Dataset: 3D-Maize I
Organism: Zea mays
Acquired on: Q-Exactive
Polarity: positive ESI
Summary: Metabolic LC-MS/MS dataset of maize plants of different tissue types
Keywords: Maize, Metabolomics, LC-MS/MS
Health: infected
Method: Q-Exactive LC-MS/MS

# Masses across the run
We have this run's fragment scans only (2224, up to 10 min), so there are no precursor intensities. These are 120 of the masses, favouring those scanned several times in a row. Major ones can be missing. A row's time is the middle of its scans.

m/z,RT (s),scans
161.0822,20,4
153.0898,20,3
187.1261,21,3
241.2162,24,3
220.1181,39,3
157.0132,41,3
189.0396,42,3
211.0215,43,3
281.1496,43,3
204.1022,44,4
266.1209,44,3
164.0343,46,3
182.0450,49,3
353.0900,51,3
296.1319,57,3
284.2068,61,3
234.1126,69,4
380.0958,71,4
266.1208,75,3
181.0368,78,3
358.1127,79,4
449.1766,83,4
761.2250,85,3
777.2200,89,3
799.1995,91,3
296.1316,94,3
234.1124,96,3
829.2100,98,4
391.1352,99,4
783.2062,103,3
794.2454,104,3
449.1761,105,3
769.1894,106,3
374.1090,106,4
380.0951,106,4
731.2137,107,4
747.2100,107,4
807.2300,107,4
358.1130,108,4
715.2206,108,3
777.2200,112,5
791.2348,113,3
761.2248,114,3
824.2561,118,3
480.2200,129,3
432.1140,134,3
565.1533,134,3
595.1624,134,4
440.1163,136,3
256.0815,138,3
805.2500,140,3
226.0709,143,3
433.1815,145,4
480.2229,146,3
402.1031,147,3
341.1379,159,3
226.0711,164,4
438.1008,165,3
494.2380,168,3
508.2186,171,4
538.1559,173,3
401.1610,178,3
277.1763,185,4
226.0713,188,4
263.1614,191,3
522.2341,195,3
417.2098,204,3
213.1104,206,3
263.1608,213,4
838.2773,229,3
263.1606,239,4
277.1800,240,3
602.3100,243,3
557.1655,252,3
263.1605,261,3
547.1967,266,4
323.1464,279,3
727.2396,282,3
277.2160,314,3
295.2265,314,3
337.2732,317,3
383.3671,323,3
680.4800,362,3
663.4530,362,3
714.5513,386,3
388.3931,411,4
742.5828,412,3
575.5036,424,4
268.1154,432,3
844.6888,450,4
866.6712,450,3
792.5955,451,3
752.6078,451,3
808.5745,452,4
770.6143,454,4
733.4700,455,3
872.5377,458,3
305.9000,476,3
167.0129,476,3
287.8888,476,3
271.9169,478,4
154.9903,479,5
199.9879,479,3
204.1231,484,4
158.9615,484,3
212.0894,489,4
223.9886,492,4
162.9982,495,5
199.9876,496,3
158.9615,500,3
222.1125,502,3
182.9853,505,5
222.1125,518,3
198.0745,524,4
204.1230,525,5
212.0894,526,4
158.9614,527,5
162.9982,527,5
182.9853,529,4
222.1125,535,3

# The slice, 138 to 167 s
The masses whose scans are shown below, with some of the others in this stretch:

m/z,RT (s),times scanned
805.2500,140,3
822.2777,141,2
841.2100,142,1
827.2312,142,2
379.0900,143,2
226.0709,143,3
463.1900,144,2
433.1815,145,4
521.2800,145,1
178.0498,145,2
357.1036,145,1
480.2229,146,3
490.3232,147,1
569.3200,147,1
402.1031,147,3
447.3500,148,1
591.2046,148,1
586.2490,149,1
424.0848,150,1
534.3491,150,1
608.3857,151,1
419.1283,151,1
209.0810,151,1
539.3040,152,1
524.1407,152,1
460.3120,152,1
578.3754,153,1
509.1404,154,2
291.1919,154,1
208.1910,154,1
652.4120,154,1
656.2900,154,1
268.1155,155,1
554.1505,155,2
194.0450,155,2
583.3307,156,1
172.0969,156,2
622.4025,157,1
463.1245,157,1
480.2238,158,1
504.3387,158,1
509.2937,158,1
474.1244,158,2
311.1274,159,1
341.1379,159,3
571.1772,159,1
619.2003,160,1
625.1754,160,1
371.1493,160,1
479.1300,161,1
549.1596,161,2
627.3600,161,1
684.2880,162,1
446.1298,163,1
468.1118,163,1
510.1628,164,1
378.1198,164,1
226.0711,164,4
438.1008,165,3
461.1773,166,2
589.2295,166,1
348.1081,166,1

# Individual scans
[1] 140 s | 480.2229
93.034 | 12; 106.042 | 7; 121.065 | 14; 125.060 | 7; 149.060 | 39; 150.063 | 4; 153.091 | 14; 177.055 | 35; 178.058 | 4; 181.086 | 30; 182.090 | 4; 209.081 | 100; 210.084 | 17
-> Likely formula C24H30O9 ([M+NH4]+, ion C24H34NO9+). Confidence 0.96.
Fragment ions: 93.034 C6H5O+; 121.065 C8H9O+; 125.060 C7H9O2+; 149.060 C9H9O2+; 153.091 C9H13O2+; 177.055 C10H9O3+; 181.086 C10H13O3+; 209.081 C11H13O4+

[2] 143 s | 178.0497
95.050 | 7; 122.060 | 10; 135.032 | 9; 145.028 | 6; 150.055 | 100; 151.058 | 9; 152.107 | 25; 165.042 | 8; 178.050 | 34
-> Composition C9H8NO3+; not identified further. Confidence 1.00.
Fragment ions: 95.050 C6H7O+ (C3HNO2 lost); 122.060 C7H8NO+ (C2O2 lost); 150.055 C8H8NO2+ (CO lost); 178.050 C9H8NO3+ precursor

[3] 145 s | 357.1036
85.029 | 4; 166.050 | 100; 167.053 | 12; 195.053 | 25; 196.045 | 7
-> Neutral losses: C6H10O5 to 195.053. Formula candidates: C13H17N4O8+ 0.52. If right, neutral C13H16N4O8, [M+H]+. Under C13H17N4O8+: assigned ions: 196.045 C5H10NO7+, 195.053 C7H7N4O3+, 166.050 C8H8NO3+. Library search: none.

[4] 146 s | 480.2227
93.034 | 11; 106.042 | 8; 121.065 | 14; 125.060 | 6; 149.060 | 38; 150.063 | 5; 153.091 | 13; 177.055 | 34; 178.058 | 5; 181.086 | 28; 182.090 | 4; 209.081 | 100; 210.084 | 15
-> Likely formula C24H30O9 ([M+NH4]+, ion C24H34NO9+). Confidence 0.96.
Fragment ions: 93.034 C6H5O+; 121.065 C8H9O+; 125.060 C7H9O2+; 149.060 C9H9O2+; 153.091 C9H13O2+; 177.055 C10H9O3+; 181.086 C10H13O3+; 209.081 C11H13O4+

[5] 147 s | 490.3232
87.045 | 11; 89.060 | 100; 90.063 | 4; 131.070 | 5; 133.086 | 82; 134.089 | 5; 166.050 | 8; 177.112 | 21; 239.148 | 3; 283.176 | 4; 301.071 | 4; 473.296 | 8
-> Tentatively COCCOCCOCCOCCOCCOCCOCCOCCOCCOCCO (C21H44O11, [M+NH4]+). Confidence 0.70. Class: Organooxygen compounds.
Fragment ions: 87.045 C4H7O2+; 89.060 C4H9O2+; 131.070 C6H11O3+; 133.086 C6H13O3+; 166.050 C8H8NO3+; 177.112 C8H17O4+; 473.296 C21H45O11+ (NH3 lost)
Structure candidates for C21H44O11 [M+NH4]+, most likely first: COCCOCCOCCOCCOCCOCCOCCOCCOCCOCCO (70%); something else (30%)

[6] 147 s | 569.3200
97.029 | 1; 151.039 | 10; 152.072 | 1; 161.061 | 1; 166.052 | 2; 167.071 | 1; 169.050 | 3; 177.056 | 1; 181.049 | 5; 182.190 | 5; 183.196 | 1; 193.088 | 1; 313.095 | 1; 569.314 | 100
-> Fragments with one fitting formula: 167.071 C9H11O3+, 152.072 C8H10NO2+, 97.029 C5H5O2+. Formula: undetermined. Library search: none.

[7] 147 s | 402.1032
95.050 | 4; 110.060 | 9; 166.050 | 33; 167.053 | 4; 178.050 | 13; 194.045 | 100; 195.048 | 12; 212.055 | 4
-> Likely formula C16H19NO11 ([M+H]+, ion C16H20NO11+). Confidence 0.99.
Fragment ions: 110.060 C6H8NO+; 166.050 C8H8NO3+; 178.050 C9H8NO3+; 194.045 C9H8NO4+; 212.055 C9H10NO5+ (C7H10O6 lost)

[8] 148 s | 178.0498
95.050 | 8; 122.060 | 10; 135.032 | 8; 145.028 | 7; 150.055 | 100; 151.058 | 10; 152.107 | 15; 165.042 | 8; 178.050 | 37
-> Composition C9H8NO3+; not identified further. Confidence 1.00.
Fragment ions: 95.050 C6H7O+ (C3HNO2 lost); 122.060 C7H8NO+ (C2O2 lost); 150.055 C8H8NO2+ (CO lost); 178.050 C9H8NO3+ precursor

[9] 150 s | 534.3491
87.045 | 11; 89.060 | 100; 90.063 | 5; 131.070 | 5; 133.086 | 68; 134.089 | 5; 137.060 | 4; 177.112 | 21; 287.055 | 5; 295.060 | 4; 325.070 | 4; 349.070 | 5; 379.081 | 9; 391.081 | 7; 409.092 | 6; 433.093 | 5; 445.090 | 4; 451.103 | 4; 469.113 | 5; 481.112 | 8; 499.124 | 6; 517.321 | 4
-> Likely formula C23H48O12 ([M+NH4]+, ion C23H52NO12+). Confidence 0.94. Class: Organooxygen compounds.
Fragment ions: 87.045 C4H7O2+; 89.060 C4H9O2+; 131.070 C6H11O3+; 133.086 C6H13O3+; 177.112 C8H17O4+; 517.321 C23H49O12+ (NH3 lost)

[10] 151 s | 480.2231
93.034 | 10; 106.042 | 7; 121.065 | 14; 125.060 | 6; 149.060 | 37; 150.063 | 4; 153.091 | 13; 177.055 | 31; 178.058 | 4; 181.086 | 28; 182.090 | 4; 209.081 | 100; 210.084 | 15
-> Likely formula C24H30O9 ([M+NH4]+, ion C24H34NO9+). Confidence 0.96.
Fragment ions: 93.034 C6H5O+; 121.065 C8H9O+; 125.060 C7H9O2+; 149.060 C9H9O2+; 153.091 C9H13O2+; 177.055 C10H9O3+; 181.086 C10H13O3+; 209.081 C11H13O4+

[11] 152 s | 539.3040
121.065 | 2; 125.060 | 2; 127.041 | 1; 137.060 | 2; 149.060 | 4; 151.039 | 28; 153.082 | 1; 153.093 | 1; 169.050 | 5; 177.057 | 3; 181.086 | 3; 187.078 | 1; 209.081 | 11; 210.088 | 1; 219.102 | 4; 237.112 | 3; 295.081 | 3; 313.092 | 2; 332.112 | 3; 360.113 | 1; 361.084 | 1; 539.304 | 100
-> Comes out with scan 9, and the two masses fit one molecule, C23H48O12, as [M+NH4]+ there and [M+Na]+ here. So this ion is probably C23H48NaO12+.
Fragment ions: 121.065 C8H9O+; 125.060 C7H9O2+; 137.060 C8H9O2+; 149.060 C9H9O2+; 151.039 C8H7O3+; 169.050 C8H9O4+; 181.086 C10H13O3+; 209.081 C11H13O4+; 219.102 C13H15O3+; 237.112 C13H17O4+; 539.304 C23H48NaO12+ precursor

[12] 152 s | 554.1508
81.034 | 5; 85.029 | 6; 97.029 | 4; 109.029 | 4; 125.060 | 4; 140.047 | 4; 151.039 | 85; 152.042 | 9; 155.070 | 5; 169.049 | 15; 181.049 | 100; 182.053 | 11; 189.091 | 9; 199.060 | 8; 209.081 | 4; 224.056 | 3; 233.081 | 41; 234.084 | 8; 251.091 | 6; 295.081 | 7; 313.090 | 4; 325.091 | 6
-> Composition C24H28NO14+; not identified further. Confidence 1.00.
Fragment ions: 81.034 C5H5O+; 85.029 C4H5O2+; 97.029 C5H5O2+; 109.029 C6H5O2+; 125.060 C7H9O2+; 151.039 C8H7O3+; 155.070 C8H11O3+; 169.049 C8H9O4+; 181.049 C9H9O4+; 189.091 C12H13O2+; 199.060 C9H11O5+; 233.081 C13H13O4+; 251.091 C13H15O5+; 295.081 C14H15O7+; 325.091 C15H17O8+

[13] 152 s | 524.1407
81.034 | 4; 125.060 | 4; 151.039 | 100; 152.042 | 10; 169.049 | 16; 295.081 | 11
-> Composition C23H26NO13+; not identified further. Confidence 0.99.
Fragment ions: 125.060 C7H9O2+; 151.039 C8H7O3+; 169.049 C8H9O4+; 295.081 C14H15O7+

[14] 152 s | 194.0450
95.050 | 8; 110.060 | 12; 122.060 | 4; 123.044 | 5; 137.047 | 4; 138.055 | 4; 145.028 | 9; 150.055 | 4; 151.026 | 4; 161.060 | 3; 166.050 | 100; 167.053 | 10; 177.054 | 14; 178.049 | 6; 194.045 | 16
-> Composition C9H8NO4+; not identified further. Confidence 1.00.
Fragment ions: 95.050 C6H7O+ (C3HNO3 lost); 110.060 C6H8NO+ (C3O3 lost); 123.044 C7H7O2+ (C2HNO2 lost); 150.055 C8H8NO2+ (CO2 lost); 166.050 C8H8NO3+ (CO lost); 194.045 C9H8NO4+ precursor

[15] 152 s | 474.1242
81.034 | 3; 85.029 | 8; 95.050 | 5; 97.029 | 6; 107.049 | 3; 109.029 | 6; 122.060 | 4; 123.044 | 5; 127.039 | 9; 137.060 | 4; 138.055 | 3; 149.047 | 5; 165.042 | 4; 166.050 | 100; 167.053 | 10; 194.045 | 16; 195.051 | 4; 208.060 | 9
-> Composition C19H24NO13+; not identified further. Confidence 0.99. Class: Organooxygen compounds.
Fragment ions: 85.029 C4H5O2+; 95.050 C6H7O+; 97.029 C5H5O2+; 109.029 C6H5O2+; 123.044 C7H7O2+; 127.039 C6H7O3+; 137.060 C8H9O2+; 166.050 C8H8NO3+; 194.045 C9H8NO4+; 208.060 C10H10NO4+

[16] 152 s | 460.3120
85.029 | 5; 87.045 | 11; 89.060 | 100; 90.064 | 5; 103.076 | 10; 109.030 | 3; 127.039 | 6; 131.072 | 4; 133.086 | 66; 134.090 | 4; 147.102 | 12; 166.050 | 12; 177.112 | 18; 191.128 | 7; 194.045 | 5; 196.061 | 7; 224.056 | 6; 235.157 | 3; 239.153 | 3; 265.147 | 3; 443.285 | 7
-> Likely formula C20H42O10 ([M+NH4]+, ion C20H46NO10+). Confidence 0.95. Class: Organooxygen compounds.
Fragment ions: 85.029 C4H5O2+; 87.045 C4H7O2+; 89.060 C4H9O2+; 103.076 C5H11O2+; 127.039 C6H7O3+; 133.086 C6H13O3+; 147.102 C7H15O3+; 166.050 C8H8NO3+; 177.112 C8H17O4+; 191.128 C9H19O4+; 196.061 C9H10NO4+; 443.285 C20H43O10+ (NH3 lost)
Structure candidates for C20H42O10 [M+NH4]+, most likely first: CC(O)COC(C)COCCOCCOCCOCCOCCOCCOCCO (in silico) (9%); CC(CO)OCC(C)OCCOCCOCCOCCOCCOCCOCCO (in silico) (6%); something else (85%)

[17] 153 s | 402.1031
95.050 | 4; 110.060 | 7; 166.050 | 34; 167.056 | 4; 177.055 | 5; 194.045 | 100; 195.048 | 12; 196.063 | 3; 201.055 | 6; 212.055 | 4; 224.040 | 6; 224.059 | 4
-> Likely formula C16H19NO11 ([M+H]+, ion C16H20NO11+). Confidence 0.98.
Fragment ions: 110.060 C6H8NO+; 166.050 C8H8NO3+; 177.055 C10H9O3+; 194.045 C9H8NO4+; 201.055 C12H9O3+; 212.055 C9H10NO5+ (C7H10O6 lost); 224.040 C6H10NO8+ (C10H10O3 lost)

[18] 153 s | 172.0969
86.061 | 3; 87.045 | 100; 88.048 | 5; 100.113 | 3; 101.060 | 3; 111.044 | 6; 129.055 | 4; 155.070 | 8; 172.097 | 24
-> Composition C8H14NO3+; not identified further. Confidence 0.99.
Fragment ions: 87.045 C4H7O2+ (C4H7NO lost); 111.044 C6H7O2+ (C2H7NO lost); 155.070 C8H11O3+ (NH3 lost); 172.097 C8H14NO3+ precursor

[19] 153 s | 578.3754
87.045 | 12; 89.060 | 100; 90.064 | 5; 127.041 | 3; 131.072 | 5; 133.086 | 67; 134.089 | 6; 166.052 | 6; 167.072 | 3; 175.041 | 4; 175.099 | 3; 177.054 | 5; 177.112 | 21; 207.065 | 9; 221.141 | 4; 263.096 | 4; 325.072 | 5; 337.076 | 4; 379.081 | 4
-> Likely formula C25H52O13 ([M+NH4]+, ion C25H56NO13+). Confidence 0.96. Class: Organooxygen compounds.
Fragment ions: 87.045 C4H7O2+; 89.060 C4H9O2+; 133.086 C6H13O3+; 177.054 C10H9O3+; 177.112 C8H17O4+; 207.065 C11H11O4+

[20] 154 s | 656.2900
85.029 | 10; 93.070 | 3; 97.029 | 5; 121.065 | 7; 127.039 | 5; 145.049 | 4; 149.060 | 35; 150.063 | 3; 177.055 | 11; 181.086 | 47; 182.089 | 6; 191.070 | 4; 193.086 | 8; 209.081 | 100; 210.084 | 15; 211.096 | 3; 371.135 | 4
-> Likely formula C31H42O14 ([M+NH4]+, ion C31H46NO14+). Confidence 0.99.
Fragment ions: 85.029 C4H5O2+; 97.029 C5H5O2+; 121.065 C8H9O+; 127.039 C6H7O3+; 149.060 C9H9O2+; 177.055 C10H9O3+; 181.086 C10H13O3+; 191.070 C11H11O3+; 193.086 C11H13O3+; 209.081 C11H13O4+

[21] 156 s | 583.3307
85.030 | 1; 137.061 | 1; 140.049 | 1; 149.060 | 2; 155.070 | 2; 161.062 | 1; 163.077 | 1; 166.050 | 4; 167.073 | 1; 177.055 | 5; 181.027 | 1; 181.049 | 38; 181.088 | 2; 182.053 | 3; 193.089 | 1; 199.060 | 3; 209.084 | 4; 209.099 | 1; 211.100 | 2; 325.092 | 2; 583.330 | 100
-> Elutes with scan 19, and the two masses fit one molecule, C25H52O13, as [M+NH4]+ there and [M+Na]+ here. That would make the ion C25H52NaO13+.
Fragment ions: 149.060 C9H9O2+; 155.070 C8H11O3+; 177.055 C10H9O3+; 181.049 C9H9O4+; 199.060 C9H11O5+; 583.330 C25H52NaO13+ precursor

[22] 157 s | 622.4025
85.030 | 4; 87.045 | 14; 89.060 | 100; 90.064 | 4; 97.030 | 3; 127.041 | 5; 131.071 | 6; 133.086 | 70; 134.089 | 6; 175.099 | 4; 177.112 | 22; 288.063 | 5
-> Likely formula C27H56O14 ([M+NH4]+, ion C27H60NO14+). Confidence 0.93. Class: Organooxygen compounds.
Fragment ions: 87.045 C4H7O2+; 89.060 C4H9O2+; 131.071 C6H11O3+; 133.086 C6H13O3+; 177.112 C8H17O4+

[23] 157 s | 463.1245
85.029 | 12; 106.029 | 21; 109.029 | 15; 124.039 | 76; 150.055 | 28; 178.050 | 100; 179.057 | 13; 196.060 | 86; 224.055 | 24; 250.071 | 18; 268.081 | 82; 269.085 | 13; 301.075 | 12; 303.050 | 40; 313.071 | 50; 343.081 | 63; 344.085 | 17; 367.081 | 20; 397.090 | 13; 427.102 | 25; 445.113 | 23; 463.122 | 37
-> Fragments with one fitting formula: 109.029 C6H5O2+, 85.029 C4H5O2+. Formula: undetermined. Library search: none.

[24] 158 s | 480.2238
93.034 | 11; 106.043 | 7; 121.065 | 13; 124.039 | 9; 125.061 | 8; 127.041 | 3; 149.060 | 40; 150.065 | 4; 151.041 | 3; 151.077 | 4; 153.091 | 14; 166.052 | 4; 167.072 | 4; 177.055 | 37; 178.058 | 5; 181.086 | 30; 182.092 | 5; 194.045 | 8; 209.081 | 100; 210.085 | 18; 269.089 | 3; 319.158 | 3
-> Likely formula C24H30O9 ([M+NH4]+, ion C24H34NO9+). Confidence 0.94.
Fragment ions: 93.034 C6H5O+; 121.065 C8H9O+; 149.060 C9H9O2+; 153.091 C9H13O2+; 177.055 C10H9O3+; 181.086 C10H13O3+; 194.045 C9H8NO4+; 209.081 C11H13O4+

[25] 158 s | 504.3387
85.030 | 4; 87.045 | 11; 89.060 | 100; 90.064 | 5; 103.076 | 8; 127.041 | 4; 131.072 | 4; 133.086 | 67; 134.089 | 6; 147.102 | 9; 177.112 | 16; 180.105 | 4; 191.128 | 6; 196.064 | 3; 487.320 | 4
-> Tentatively CCOCCOCCOCCOCCOCCOCCOCCOCCOCCOCCO (C22H46O11, [M+NH4]+). Confidence 0.61. Class: Organooxygen compounds.
Fragment ions: 87.045 C4H7O2+; 89.060 C4H9O2+; 103.076 C5H11O2+; 133.086 C6H13O3+; 147.102 C7H15O3+; 177.112 C8H17O4+; 191.128 C9H19O4+
Structure candidates for C22H46O11 [M+NH4]+, most likely first: CCOCCOCCOCCOCCOCCOCCOCCOCCOCCOCCO (61%); OCCOCCOCCOCCOCCCCOCCOCCOCCOCCOCCO (3%); something else (36%)

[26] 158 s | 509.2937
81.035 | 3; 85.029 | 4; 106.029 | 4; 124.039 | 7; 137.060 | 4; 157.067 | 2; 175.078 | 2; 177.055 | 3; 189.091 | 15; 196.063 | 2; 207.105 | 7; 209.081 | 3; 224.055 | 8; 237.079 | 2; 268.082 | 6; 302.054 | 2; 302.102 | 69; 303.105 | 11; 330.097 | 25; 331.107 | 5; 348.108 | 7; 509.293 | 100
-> Appears at about the same time as scan 25, and the two masses fit one molecule, C22H46O11, as [M+NH4]+ there and [M+Na]+ here. The ion is then C22H46NaO11+.

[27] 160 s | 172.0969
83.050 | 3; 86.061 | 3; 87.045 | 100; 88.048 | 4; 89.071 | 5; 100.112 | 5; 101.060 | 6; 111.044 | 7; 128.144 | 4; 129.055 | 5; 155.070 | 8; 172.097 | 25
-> Composition C8H14NO3+; not identified further. Confidence 0.99.
Fragment ions: 87.045 C4H7O2+ (C4H7NO lost); 100.112 C6H14N+ (C2O3 lost); 101.060 C5H9O2+ (C3H5NO lost); 111.044 C6H7O2+ (C2H7NO lost); 129.055 C6H9O3+ (C2H5N lost); 155.070 C8H11O3+ (NH3 lost); 172.097 C8H14NO3+ precursor

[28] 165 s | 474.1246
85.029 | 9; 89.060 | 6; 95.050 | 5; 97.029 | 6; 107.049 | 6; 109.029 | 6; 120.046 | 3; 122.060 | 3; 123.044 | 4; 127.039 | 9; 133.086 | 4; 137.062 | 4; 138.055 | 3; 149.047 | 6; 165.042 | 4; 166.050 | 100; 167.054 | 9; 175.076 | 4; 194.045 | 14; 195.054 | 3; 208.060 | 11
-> Composition C19H24NO13+; not identified further. Confidence 0.99. Class: Organooxygen compounds.
Fragment ions: 85.029 C4H5O2+; 89.060 C4H9O2+; 95.050 C6H7O+; 97.029 C5H5O2+; 107.049 C7H7O+; 109.029 C6H5O2+; 123.044 C7H7O2+; 127.039 C6H7O3+; 133.086 C6H13O3+; 166.050 C8H8NO3+; 194.045 C9H8NO4+; 208.060 C10H10NO4+

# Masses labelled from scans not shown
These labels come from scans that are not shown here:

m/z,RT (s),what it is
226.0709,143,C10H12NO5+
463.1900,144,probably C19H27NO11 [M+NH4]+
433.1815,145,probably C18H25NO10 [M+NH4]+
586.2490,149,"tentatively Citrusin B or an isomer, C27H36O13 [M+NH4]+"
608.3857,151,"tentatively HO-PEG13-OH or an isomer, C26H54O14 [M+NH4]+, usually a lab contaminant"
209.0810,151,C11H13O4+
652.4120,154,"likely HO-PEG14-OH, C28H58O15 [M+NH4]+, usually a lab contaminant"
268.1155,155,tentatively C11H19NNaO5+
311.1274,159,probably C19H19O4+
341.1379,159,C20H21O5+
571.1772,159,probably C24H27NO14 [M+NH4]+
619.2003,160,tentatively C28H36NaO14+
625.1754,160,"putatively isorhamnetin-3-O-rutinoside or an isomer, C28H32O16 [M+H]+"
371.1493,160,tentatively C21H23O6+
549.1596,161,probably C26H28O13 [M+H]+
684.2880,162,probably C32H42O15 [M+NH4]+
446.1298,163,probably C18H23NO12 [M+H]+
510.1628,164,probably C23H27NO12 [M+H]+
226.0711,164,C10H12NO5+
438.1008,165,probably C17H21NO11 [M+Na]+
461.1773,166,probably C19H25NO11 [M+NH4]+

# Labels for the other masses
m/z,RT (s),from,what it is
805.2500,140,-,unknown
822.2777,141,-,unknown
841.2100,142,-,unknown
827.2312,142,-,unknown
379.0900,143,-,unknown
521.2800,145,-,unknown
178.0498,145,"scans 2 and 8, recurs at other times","C9H8NO3+ (perhaps background, or a peak's tail)"
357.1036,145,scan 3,unknown
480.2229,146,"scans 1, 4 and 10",probably C24H30O9 [M+NH4]+
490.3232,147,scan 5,"tentatively COCCOCCOCCOCCOCCOCCOCCOCCOCCOCCO, C21H44O11 [M+NH4]+, usually a lab contaminant"
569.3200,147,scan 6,unknown
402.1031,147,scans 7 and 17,probably C16H19NO11 [M+H]+
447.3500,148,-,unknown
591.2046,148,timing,probably [M+Na]+ of the molecule that gives 586.2490 (tentatively Citrusin B or an isomer)
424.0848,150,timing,probably [M+Na]+ of the molecule that gives 402.1031 (C16H19NO11)
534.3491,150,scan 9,"probably C23H48O12 [M+NH4]+, in a PEG-type series, so probably a contaminant"
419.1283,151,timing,probably [M+NH4]+ of the molecule that gives 402.1031 (C16H19NO11)
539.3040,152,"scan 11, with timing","probably [M+Na]+ of the molecule that gives 534.3491 (C23H48O12), in a PEG-type series, so probably a contaminant"
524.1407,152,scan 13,C23H26NO13+
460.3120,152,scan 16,probably C20H42O10 [M+NH4]+
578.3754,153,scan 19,"probably C25H52O13 [M+NH4]+, in a PEG-type series, so probably a contaminant"
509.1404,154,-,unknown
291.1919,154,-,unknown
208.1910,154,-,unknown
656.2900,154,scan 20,probably C31H42O14 [M+NH4]+
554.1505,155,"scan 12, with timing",probably [M+H]+ of the molecule that gives 571.1772 (C24H27NO14)
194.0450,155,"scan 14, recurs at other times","C9H8NO4+ (perhaps background, or a peak's tail)"
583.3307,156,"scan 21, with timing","probably [M+Na]+ of the molecule that gives 578.3754 (C25H52O13), in a PEG-type series, so probably a contaminant"
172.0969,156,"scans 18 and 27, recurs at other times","C8H14NO3+ (perhaps background, or a peak's tail)"
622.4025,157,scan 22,"probably C27H56O14 [M+NH4]+, in a PEG-type series, so probably a contaminant"
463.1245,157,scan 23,unknown
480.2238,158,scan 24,probably C24H30O9 [M+NH4]+
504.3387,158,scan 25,"tentatively CCOCCOCCOCCOCCOCCOCCOCCOCCOCCOCCO, C22H46O11 [M+NH4]+, usually a lab contaminant"
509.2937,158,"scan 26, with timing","probably [M+Na]+ of the molecule that gives 504.3387 (tentatively CCOCCOCCOCCOCCOCCOCCOCCOCCOCCOCCO), usually a lab contaminant"
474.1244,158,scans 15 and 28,C19H24NO13+
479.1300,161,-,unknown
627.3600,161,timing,"probably [M+Na]+ of the molecule that gives 622.4025 (C27H56O14), in a PEG-type series, so probably a contaminant"
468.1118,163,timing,probably [M+Na]+ of the molecule that gives 446.1298 (C18H23NO12)
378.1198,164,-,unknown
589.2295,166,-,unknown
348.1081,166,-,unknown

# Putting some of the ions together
- At 147 s, 3 masses probably come from one molecule, C16H19NO11: 402.1031 [M+H]+, 424.0848 [M+Na]+ and 419.1283 [M+NH4]+.
- At 149 s, 2 masses probably come from one molecule, tentatively Citrusin B or an isomer (C27H36O13): 586.2490 [M+NH4]+ and 591.2046 [M+Na]+.
- At 150 s, 2 masses probably come from one molecule, C23H48O12, in a PEG-type series, so probably a contaminant: 534.3491 [M+NH4]+ and 539.3040 [M+Na]+.
- At 153 s, 2 masses probably come from one molecule, C25H52O13, in a PEG-type series, so probably a contaminant: 578.3754 [M+NH4]+ and 583.3307 [M+Na]+.
- At 157 s, 2 masses probably come from one molecule, C27H56O14, in a PEG-type series, so probably a contaminant: 622.4025 [M+NH4]+ and 627.3600 [M+Na]+.
- At 158 s, 2 masses probably come from one molecule, tentatively CCOCCOCCOCCOCCOCCOCCOCCOCCOCCOCCO (C22H46O11), usually a lab contaminant: 504.3387 [M+NH4]+ and 509.2937 [M+Na]+.
- At 159 s, 2 masses probably come from one molecule, C24H27NO14: 571.1772 [M+NH4]+ and 554.1505 [M+H]+.
- At 163 s, 2 masses probably come from one molecule, C18H23NO12: 446.1298 [M+H]+ and 468.1118 [M+Na]+.